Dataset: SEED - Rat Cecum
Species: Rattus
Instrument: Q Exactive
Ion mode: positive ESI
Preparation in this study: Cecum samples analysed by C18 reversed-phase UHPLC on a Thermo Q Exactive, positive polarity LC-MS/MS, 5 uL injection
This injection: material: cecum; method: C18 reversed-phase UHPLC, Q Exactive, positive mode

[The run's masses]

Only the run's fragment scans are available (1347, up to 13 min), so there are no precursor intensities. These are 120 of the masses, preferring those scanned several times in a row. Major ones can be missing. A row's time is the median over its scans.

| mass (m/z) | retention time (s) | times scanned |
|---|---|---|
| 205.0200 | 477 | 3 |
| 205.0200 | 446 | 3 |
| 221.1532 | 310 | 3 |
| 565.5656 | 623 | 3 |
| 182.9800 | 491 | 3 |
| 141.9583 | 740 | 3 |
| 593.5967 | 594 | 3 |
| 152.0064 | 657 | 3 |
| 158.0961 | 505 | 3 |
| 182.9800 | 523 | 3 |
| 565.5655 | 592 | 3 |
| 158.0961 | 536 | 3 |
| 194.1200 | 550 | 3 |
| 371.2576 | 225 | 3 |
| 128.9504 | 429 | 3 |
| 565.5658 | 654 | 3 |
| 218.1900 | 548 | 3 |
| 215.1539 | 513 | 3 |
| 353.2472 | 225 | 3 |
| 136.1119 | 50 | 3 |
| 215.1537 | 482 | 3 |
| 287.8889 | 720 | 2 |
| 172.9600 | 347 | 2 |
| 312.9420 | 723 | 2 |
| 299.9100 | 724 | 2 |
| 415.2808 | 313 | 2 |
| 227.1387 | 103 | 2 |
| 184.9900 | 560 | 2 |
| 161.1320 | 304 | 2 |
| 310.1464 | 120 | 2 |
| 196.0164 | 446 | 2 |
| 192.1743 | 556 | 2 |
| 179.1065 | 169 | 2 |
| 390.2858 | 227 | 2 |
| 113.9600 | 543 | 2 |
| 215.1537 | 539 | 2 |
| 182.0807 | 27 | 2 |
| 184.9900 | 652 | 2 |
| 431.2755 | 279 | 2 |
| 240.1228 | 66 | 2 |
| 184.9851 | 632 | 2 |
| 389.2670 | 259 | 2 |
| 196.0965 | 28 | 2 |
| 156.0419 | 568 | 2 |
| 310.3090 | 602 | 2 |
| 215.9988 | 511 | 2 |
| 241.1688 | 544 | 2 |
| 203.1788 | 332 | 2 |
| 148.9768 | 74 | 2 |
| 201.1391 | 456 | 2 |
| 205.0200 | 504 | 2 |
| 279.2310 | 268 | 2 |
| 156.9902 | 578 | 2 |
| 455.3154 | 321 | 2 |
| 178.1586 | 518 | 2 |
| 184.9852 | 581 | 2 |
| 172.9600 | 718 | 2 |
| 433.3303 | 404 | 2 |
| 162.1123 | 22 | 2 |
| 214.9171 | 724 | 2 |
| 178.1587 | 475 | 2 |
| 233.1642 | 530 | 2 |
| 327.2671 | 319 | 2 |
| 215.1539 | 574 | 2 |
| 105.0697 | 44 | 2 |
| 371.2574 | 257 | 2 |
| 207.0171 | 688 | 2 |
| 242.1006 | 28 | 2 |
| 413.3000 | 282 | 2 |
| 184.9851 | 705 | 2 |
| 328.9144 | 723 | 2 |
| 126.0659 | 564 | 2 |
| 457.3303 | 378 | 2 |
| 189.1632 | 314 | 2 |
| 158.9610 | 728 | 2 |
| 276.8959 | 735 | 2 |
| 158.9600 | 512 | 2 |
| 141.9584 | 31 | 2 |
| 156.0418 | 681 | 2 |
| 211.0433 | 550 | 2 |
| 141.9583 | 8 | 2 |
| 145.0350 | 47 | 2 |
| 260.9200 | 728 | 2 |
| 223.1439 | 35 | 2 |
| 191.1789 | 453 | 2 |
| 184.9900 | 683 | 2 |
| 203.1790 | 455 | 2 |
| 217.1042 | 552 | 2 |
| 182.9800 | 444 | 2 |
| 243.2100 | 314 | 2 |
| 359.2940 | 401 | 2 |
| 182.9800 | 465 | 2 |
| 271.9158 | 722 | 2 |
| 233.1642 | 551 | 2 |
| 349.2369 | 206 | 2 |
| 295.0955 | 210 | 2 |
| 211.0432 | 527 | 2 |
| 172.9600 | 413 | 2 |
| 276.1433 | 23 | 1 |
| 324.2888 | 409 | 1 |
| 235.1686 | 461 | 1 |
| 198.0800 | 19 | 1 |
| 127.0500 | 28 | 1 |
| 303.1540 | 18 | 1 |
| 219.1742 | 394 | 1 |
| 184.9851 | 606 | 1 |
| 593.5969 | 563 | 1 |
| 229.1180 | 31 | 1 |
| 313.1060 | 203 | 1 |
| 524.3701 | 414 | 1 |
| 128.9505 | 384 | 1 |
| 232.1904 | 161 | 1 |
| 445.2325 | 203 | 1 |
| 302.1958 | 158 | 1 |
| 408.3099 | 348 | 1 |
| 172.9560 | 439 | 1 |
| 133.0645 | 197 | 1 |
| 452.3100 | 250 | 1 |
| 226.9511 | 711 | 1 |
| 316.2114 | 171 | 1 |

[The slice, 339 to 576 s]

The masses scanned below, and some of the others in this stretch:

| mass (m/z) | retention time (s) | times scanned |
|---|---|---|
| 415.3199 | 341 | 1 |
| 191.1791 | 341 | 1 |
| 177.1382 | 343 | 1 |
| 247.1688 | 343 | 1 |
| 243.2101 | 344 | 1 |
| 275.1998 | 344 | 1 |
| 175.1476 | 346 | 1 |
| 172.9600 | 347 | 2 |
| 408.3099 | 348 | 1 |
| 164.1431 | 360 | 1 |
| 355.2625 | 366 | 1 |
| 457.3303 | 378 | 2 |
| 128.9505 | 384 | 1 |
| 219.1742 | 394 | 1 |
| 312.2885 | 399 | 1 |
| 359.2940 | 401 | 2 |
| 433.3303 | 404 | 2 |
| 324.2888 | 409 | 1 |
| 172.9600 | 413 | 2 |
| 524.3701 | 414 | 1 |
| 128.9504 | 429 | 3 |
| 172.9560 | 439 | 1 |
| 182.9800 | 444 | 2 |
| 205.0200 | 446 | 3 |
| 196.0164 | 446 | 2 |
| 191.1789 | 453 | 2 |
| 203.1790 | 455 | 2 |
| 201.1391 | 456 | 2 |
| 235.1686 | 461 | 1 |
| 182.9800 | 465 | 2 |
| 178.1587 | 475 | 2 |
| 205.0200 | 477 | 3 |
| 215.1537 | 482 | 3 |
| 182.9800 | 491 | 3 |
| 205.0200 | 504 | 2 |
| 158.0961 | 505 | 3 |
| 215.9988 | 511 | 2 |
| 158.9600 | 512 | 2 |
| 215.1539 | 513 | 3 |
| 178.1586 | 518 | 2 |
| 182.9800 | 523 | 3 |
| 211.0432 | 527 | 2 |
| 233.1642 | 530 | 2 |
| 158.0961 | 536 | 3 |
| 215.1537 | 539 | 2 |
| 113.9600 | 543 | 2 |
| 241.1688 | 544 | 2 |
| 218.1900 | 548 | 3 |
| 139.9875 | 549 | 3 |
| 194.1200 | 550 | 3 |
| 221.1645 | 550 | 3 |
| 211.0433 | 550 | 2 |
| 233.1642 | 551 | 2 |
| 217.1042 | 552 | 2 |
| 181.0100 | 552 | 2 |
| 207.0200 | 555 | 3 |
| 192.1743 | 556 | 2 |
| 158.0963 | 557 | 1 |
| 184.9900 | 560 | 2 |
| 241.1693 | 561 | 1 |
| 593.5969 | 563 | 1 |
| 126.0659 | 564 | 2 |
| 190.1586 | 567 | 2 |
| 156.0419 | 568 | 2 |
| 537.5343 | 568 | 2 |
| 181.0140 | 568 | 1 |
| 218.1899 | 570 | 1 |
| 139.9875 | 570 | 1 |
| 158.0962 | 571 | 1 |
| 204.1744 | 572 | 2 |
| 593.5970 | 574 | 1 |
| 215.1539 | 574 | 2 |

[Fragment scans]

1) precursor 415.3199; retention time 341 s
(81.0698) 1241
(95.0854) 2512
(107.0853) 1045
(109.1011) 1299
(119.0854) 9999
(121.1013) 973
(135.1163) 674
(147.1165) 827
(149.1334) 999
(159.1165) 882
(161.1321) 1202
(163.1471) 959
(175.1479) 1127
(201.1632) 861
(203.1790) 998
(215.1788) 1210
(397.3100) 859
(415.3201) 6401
The ion is C27H43O3+. Class: Steroids and steroid derivatives.
Peaks:
- 81.0698: C6H9+
- 95.0854: C7H11+
- 107.0853: C8H11+
- 109.1011: C8H13+
- 119.0854: C9H11+
- 121.1013: C9H13+
- 135.1163: C10H15+
- 147.1165: C11H15+
- 159.1165: C12H15+
- 161.1321: C12H17+
- 163.1471: C12H19+
- 175.1479: C13H19+
- 201.1632: C15H21+
- 203.1790: C15H23+
- 215.1788: C16H23+
- 397.3100: C27H41O2+ (loss of H2O)
- 415.3201: C27H43O3+ (precursor)

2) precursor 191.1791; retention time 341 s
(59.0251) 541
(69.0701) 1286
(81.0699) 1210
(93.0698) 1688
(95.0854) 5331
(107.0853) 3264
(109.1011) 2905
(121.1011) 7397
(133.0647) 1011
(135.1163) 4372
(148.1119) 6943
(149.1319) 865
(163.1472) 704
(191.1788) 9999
The ion is C14H23+.
Peaks:
- 69.0701: C5H9+
- 81.0699: C6H9+
- 93.0698: C7H9+ (loss of C7H14)
- 95.0854: C7H11+ (loss of C7H12)
- 107.0853: C8H11+ (loss of C6H12)
- 109.1011: C8H13+ (loss of C6H10)
- 121.1011: C9H13+ (loss of C5H10)
- 135.1163: C10H15+ (loss of C4H8)
- 149.1319: C11H17+ (loss of C3H6)
- 163.1472: C12H19+ (loss of C2H4)
- 191.1788: C14H23+ (precursor)

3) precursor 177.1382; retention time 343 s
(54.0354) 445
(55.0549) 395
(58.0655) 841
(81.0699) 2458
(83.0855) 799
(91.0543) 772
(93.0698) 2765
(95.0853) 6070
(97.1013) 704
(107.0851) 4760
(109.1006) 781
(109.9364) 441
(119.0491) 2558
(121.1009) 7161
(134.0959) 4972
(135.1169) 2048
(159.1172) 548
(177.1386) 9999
Likely formula C11H16N2 ([M+H]+, ion C11H17N2+).
Structure candidates for C11H16N2 [M+H]+, most likely first:
- 0.10 1-(3-Methylphenyl)piperazine, Cc1cccc(N2CCNCC2)c1
- 0.06 1-(4-methylphenyl)piperazine, Cc1ccc(N2CCNCC2)cc1
- 0.04 Ortho-Methylphenylpiperazine, Cc1ccccc1N1CCNCC1
- 0.80 none of these
Peaks:
- 55.0549: C4H7+
- 58.0655: C3H8N+
- 81.0699: C6H9+ (loss of C5H8N2)
- 83.0855: C6H11+ (loss of C5H6N2)
- 91.0543: C7H7+ (loss of C4H10N2)
- 93.0698: C7H9+ (loss of C4H8N2)
- 95.0853: C7H11+ (loss of C4H6N2)
- 97.1013: C7H13+ (loss of C4H4N2)
- 107.0851: C8H11+ (loss of C3H6N2)
- 109.1006: C8H13+ (loss of C3H4N2)
- 121.1009: C9H13+ (loss of C2H4N2)
- 134.0959: C9H12N+ (loss of C2H5N)
- 135.1169: C10H15+ (loss of CH2N2)
- 177.1386: C11H17N2+ (precursor)

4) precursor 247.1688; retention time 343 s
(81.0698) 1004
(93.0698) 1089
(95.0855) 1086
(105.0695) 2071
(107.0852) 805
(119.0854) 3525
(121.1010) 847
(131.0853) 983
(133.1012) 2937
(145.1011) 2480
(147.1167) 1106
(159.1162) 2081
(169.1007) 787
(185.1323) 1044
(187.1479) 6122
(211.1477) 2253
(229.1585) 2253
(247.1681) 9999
The ion is C16H23O2+.
Peaks:
- 81.0698: C6H9+
- 93.0698: C7H9+
- 95.0855: C7H11+
- 105.0695: C8H9+
- 107.0852: C8H11+
- 119.0854: C9H11+
- 121.1010: C9H13+
- 131.0853: C10H11+
- 133.1012: C10H13+
- 145.1011: C11H13+
- 147.1167: C11H15+
- 159.1162: C12H15+ (loss of C4H8O2)
- 169.1007: C13H13+
- 185.1323: C14H17+ (loss of C2H6O2)
- 187.1479: C14H19+ (loss of C2H4O2)
- 211.1477: C16H19+ (loss of 2 H2O)
- 229.1585: C16H21O+ (loss of H2O)
- 247.1681: C16H23O2+ (precursor)

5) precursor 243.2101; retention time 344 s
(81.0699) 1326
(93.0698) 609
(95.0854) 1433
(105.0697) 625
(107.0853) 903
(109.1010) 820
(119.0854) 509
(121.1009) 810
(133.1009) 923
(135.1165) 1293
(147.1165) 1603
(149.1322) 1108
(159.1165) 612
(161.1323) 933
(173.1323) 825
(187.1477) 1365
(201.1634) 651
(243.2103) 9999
The ion is C18H27+.
Peaks:
- 81.0699: C6H9+
- 93.0698: C7H9+
- 95.0854: C7H11+
- 105.0697: C8H9+
- 107.0853: C8H11+
- 109.1010: C8H13+
- 119.0854: C9H11+
- 121.1009: C9H13+
- 133.1009: C10H13+
- 135.1165: C10H15+
- 147.1165: C11H15+ (loss of C7H12)
- 149.1322: C11H17+ (loss of C7H10)
- 159.1165: C12H15+ (loss of C6H12)
- 161.1323: C12H17+ (loss of C6H10)
- 173.1323: C13H17+ (loss of C5H10)
- 187.1477: C14H19+ (loss of C4H8)
- 201.1634: C15H21+ (loss of C3H6)
- 243.2103: C18H27+ (precursor)

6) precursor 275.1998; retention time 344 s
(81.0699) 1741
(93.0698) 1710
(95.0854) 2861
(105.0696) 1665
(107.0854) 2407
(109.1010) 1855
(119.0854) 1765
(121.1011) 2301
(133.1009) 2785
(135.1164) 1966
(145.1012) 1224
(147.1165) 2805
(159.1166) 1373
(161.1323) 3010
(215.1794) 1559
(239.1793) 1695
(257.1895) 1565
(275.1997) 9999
The ion is C18H27O2+. Class: Fatty Acyls.
Peaks:
- 81.0699: C6H9+
- 93.0698: C7H9+
- 95.0854: C7H11+
- 105.0696: C8H9+
- 107.0854: C8H11+
- 109.1010: C8H13+
- 119.0854: C9H11+
- 121.1011: C9H13+
- 133.1009: C10H13+
- 135.1164: C10H15+
- 145.1012: C11H13+
- 147.1165: C11H15+
- 159.1166: C12H15+
- 161.1323: C12H17+
- 215.1794: C16H23+ (loss of C2H4O2)
- 239.1793: C18H23+ (loss of 2 H2O)
- 257.1895: C18H25O+ (loss of H2O)
- 275.1997: C18H27O2+ (precursor)

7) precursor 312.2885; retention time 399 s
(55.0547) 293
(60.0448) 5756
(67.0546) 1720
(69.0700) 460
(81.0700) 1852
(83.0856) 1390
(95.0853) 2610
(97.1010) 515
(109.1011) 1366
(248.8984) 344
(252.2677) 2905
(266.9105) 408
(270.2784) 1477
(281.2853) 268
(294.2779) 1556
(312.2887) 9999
The ion is C19H38NO2+.
Peaks:
- 55.0547: C4H7+
- 60.0448: C2H6NO+
- 67.0546: C5H7+
- 69.0700: C5H9+
- 81.0700: C6H9+
- 83.0856: C6H11+
- 95.0853: C7H11+
- 97.1010: C7H13+
- 109.1011: C8H13+
- 252.2677: C17H34N+ (loss of C2H4O2)
- 270.2784: C17H36NO+ (loss of C2H2O)
- 294.2779: C19H36NO+ (loss of H2O)
- 312.2887: C19H38NO2+ (precursor)

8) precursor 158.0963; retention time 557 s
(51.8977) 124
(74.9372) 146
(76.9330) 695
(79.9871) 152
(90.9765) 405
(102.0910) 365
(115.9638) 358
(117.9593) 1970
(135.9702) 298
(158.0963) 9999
Likely inorganic or metal-containing ion. A better scan would help confirm this.

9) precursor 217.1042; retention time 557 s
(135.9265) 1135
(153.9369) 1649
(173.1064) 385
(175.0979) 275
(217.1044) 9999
Likely inorganic or metal-containing ion. A better scan would help confirm this.

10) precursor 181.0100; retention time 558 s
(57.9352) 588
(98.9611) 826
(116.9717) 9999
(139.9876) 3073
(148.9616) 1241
Likely inorganic or metal-containing ion.

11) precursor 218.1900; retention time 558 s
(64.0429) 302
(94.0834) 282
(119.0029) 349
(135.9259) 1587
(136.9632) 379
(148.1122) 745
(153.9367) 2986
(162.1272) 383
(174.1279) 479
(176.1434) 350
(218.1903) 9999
Best ion formula, uncertain: C15H24N+.

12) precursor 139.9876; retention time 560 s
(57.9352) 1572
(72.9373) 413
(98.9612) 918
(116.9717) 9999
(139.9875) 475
Likely inorganic or metal-containing ion. A better scan would help confirm this.

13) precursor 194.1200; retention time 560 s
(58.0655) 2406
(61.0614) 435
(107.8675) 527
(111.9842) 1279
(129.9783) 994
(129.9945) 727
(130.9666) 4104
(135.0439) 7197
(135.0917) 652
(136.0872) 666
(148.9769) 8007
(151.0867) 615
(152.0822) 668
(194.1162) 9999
Likely formula C11H15NO2 ([M+H]+, ion C11H16NO2+).

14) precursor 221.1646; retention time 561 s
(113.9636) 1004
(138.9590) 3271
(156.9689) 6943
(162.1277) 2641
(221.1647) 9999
The ion is C13H21N2O+. A better scan would help confirm this.

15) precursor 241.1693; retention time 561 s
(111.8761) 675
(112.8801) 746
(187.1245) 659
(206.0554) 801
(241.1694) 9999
Best ion formula, uncertain: C16H21N2+.

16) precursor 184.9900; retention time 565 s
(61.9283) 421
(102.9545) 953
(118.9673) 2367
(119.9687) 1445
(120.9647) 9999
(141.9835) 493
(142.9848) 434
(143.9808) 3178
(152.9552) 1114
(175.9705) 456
Likely inorganic or metal-containing ion.

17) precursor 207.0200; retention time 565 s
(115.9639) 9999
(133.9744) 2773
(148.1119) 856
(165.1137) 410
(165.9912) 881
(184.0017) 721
Likely inorganic or metal-containing ion. A better scan would help confirm this.

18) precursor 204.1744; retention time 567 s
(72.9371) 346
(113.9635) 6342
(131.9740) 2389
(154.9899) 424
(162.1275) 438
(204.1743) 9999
Best ion formula, uncertain: C14H22N+. A better scan would help confirm this.

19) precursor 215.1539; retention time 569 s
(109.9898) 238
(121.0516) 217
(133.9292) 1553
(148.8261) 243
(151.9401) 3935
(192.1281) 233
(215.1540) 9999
Best ion formula, uncertain: C14H19N2+. This ion alone may not settle the call.

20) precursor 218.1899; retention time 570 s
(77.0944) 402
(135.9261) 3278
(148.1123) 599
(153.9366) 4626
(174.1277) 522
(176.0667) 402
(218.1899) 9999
Best ion formula, uncertain: C15H24N+. A better scan would help confirm this.

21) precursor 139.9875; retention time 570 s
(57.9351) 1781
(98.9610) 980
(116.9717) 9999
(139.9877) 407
Likely inorganic or metal-containing ion.

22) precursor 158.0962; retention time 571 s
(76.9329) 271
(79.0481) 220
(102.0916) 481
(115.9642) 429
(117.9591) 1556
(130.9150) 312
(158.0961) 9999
Likely inorganic or metal-containing ion. A better scan would help confirm this.

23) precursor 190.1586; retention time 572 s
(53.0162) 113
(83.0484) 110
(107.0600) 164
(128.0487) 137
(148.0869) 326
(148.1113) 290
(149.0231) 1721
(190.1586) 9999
Best ion formula, uncertain: C13H20N+. A better scan would help confirm this.

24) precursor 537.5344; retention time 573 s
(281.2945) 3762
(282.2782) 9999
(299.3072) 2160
Tentatively N-[2-(hexadecanoylamino)ethyl]hexadecanamide, CCCCCCCCCCCCCCCC(=O)NCCNC(=O)CCCCCCCCCCCCCCC or a related isomer (C34H68N2O2, [M+H]+). Class: Fatty Acyls.
Peaks:
- 281.2945: C18H37N2+
- 282.2782: C18H36NO+

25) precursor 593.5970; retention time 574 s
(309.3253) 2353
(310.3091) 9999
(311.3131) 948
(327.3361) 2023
[M+H]+ of C38H76N2O2; probably CCCCCCCCCCCCCCCCCC(=O)NCCNC(=O)CCCCCCCCCCCCCCCCC or a near isomer.
Peaks:
- 309.3253: C20H41N2+
- 310.3091: C20H40NO+
- 327.3361: C20H43N2O+

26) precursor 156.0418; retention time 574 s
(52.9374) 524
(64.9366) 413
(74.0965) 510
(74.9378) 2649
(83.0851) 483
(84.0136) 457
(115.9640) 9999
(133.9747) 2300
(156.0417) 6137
Likely inorganic or metal-containing ion. A better scan would help confirm this.

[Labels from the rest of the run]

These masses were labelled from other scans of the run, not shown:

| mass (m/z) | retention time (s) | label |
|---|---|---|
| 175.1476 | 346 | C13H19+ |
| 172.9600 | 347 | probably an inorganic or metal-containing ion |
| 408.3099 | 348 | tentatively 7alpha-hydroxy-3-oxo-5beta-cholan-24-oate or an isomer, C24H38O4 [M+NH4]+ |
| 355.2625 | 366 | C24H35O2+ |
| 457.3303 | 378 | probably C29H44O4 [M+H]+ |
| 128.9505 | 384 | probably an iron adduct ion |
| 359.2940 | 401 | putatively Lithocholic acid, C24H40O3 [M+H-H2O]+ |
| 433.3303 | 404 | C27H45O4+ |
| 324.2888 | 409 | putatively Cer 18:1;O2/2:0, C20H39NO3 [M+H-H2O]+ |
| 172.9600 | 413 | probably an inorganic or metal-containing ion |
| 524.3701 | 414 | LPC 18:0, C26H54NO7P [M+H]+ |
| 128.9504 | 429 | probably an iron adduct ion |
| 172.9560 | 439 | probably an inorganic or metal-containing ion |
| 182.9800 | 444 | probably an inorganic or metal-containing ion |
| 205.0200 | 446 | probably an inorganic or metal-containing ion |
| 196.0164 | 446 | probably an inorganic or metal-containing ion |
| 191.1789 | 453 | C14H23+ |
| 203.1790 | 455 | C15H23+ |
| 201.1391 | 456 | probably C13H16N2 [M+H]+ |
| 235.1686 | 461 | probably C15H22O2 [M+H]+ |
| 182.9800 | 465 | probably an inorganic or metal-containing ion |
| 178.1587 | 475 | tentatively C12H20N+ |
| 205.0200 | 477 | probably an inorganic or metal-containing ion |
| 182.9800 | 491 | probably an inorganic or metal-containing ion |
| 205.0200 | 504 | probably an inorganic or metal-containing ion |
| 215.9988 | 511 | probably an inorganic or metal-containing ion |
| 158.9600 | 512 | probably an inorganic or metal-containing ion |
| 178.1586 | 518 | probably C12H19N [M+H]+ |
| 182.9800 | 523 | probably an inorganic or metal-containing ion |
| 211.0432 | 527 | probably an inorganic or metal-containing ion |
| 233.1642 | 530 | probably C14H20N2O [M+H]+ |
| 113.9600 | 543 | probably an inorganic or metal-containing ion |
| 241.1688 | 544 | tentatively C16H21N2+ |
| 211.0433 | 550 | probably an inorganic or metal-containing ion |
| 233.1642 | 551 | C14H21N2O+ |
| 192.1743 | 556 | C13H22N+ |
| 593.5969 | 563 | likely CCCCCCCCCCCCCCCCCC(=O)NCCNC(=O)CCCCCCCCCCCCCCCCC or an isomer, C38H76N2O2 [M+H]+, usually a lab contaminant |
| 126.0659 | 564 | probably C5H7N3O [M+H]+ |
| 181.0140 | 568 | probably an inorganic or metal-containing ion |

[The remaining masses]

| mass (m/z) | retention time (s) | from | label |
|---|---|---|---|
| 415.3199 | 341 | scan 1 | C27H43O3+ |
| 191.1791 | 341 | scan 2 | C14H23+ |
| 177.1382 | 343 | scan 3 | probably C11H16N2 [M+H]+ |
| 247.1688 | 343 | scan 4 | C16H23O2+ |
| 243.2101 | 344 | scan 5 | C18H27+ |
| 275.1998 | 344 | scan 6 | C18H27O2+ |
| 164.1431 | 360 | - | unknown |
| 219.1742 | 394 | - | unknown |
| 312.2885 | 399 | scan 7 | C19H38NO2+ |
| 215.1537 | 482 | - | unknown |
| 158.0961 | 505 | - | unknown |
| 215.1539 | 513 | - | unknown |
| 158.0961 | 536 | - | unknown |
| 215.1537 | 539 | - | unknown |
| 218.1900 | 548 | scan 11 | tentatively C15H24N+ |
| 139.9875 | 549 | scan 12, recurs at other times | probably an inorganic or metal-containing ion (perhaps background, or a peak's tail) |
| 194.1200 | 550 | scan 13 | probably C11H15NO2 [M+H]+ |
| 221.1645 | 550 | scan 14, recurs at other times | probably C13H21N2O+ (perhaps background, or a peak's tail) |
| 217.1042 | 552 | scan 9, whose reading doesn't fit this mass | unknown |
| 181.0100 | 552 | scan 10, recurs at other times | probably an inorganic or metal-containing ion (perhaps background, or a peak's tail) |
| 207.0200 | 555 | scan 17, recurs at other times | probably an inorganic or metal-containing ion (perhaps background, or a peak's tail) |
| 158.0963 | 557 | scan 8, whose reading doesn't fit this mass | unknown |
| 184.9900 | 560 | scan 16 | probably an inorganic or metal-containing ion |
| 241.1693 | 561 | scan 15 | tentatively C16H21N2+ |
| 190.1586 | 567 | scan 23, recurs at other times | tentatively C13H20N+ (perhaps background, or a peak's tail) |
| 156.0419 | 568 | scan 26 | probably an inorganic or metal-containing ion |
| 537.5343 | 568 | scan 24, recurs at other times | tentatively N-[2-(hexadecanoylamino)ethyl]hexadecanamide or an isomer, C34H68N2O2 [M+H]+, usually a lab contaminant (perhaps background, or a peak's tail) |
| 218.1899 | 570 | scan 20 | tentatively C15H24N+ |
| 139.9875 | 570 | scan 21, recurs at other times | probably an inorganic or metal-containing ion (perhaps background, or a peak's tail) |
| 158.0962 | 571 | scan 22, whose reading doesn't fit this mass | unknown |
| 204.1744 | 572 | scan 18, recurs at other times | tentatively C14H22N+ (perhaps background, or a peak's tail) |
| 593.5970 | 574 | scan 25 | likely CCCCCCCCCCCCCCCCCC(=O)NCCNC(=O)CCCCCCCCCCCCCCCCC or an isomer, C38H76N2O2 [M+H]+, usually a lab contaminant |
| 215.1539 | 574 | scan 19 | tentatively C14H19N2+ |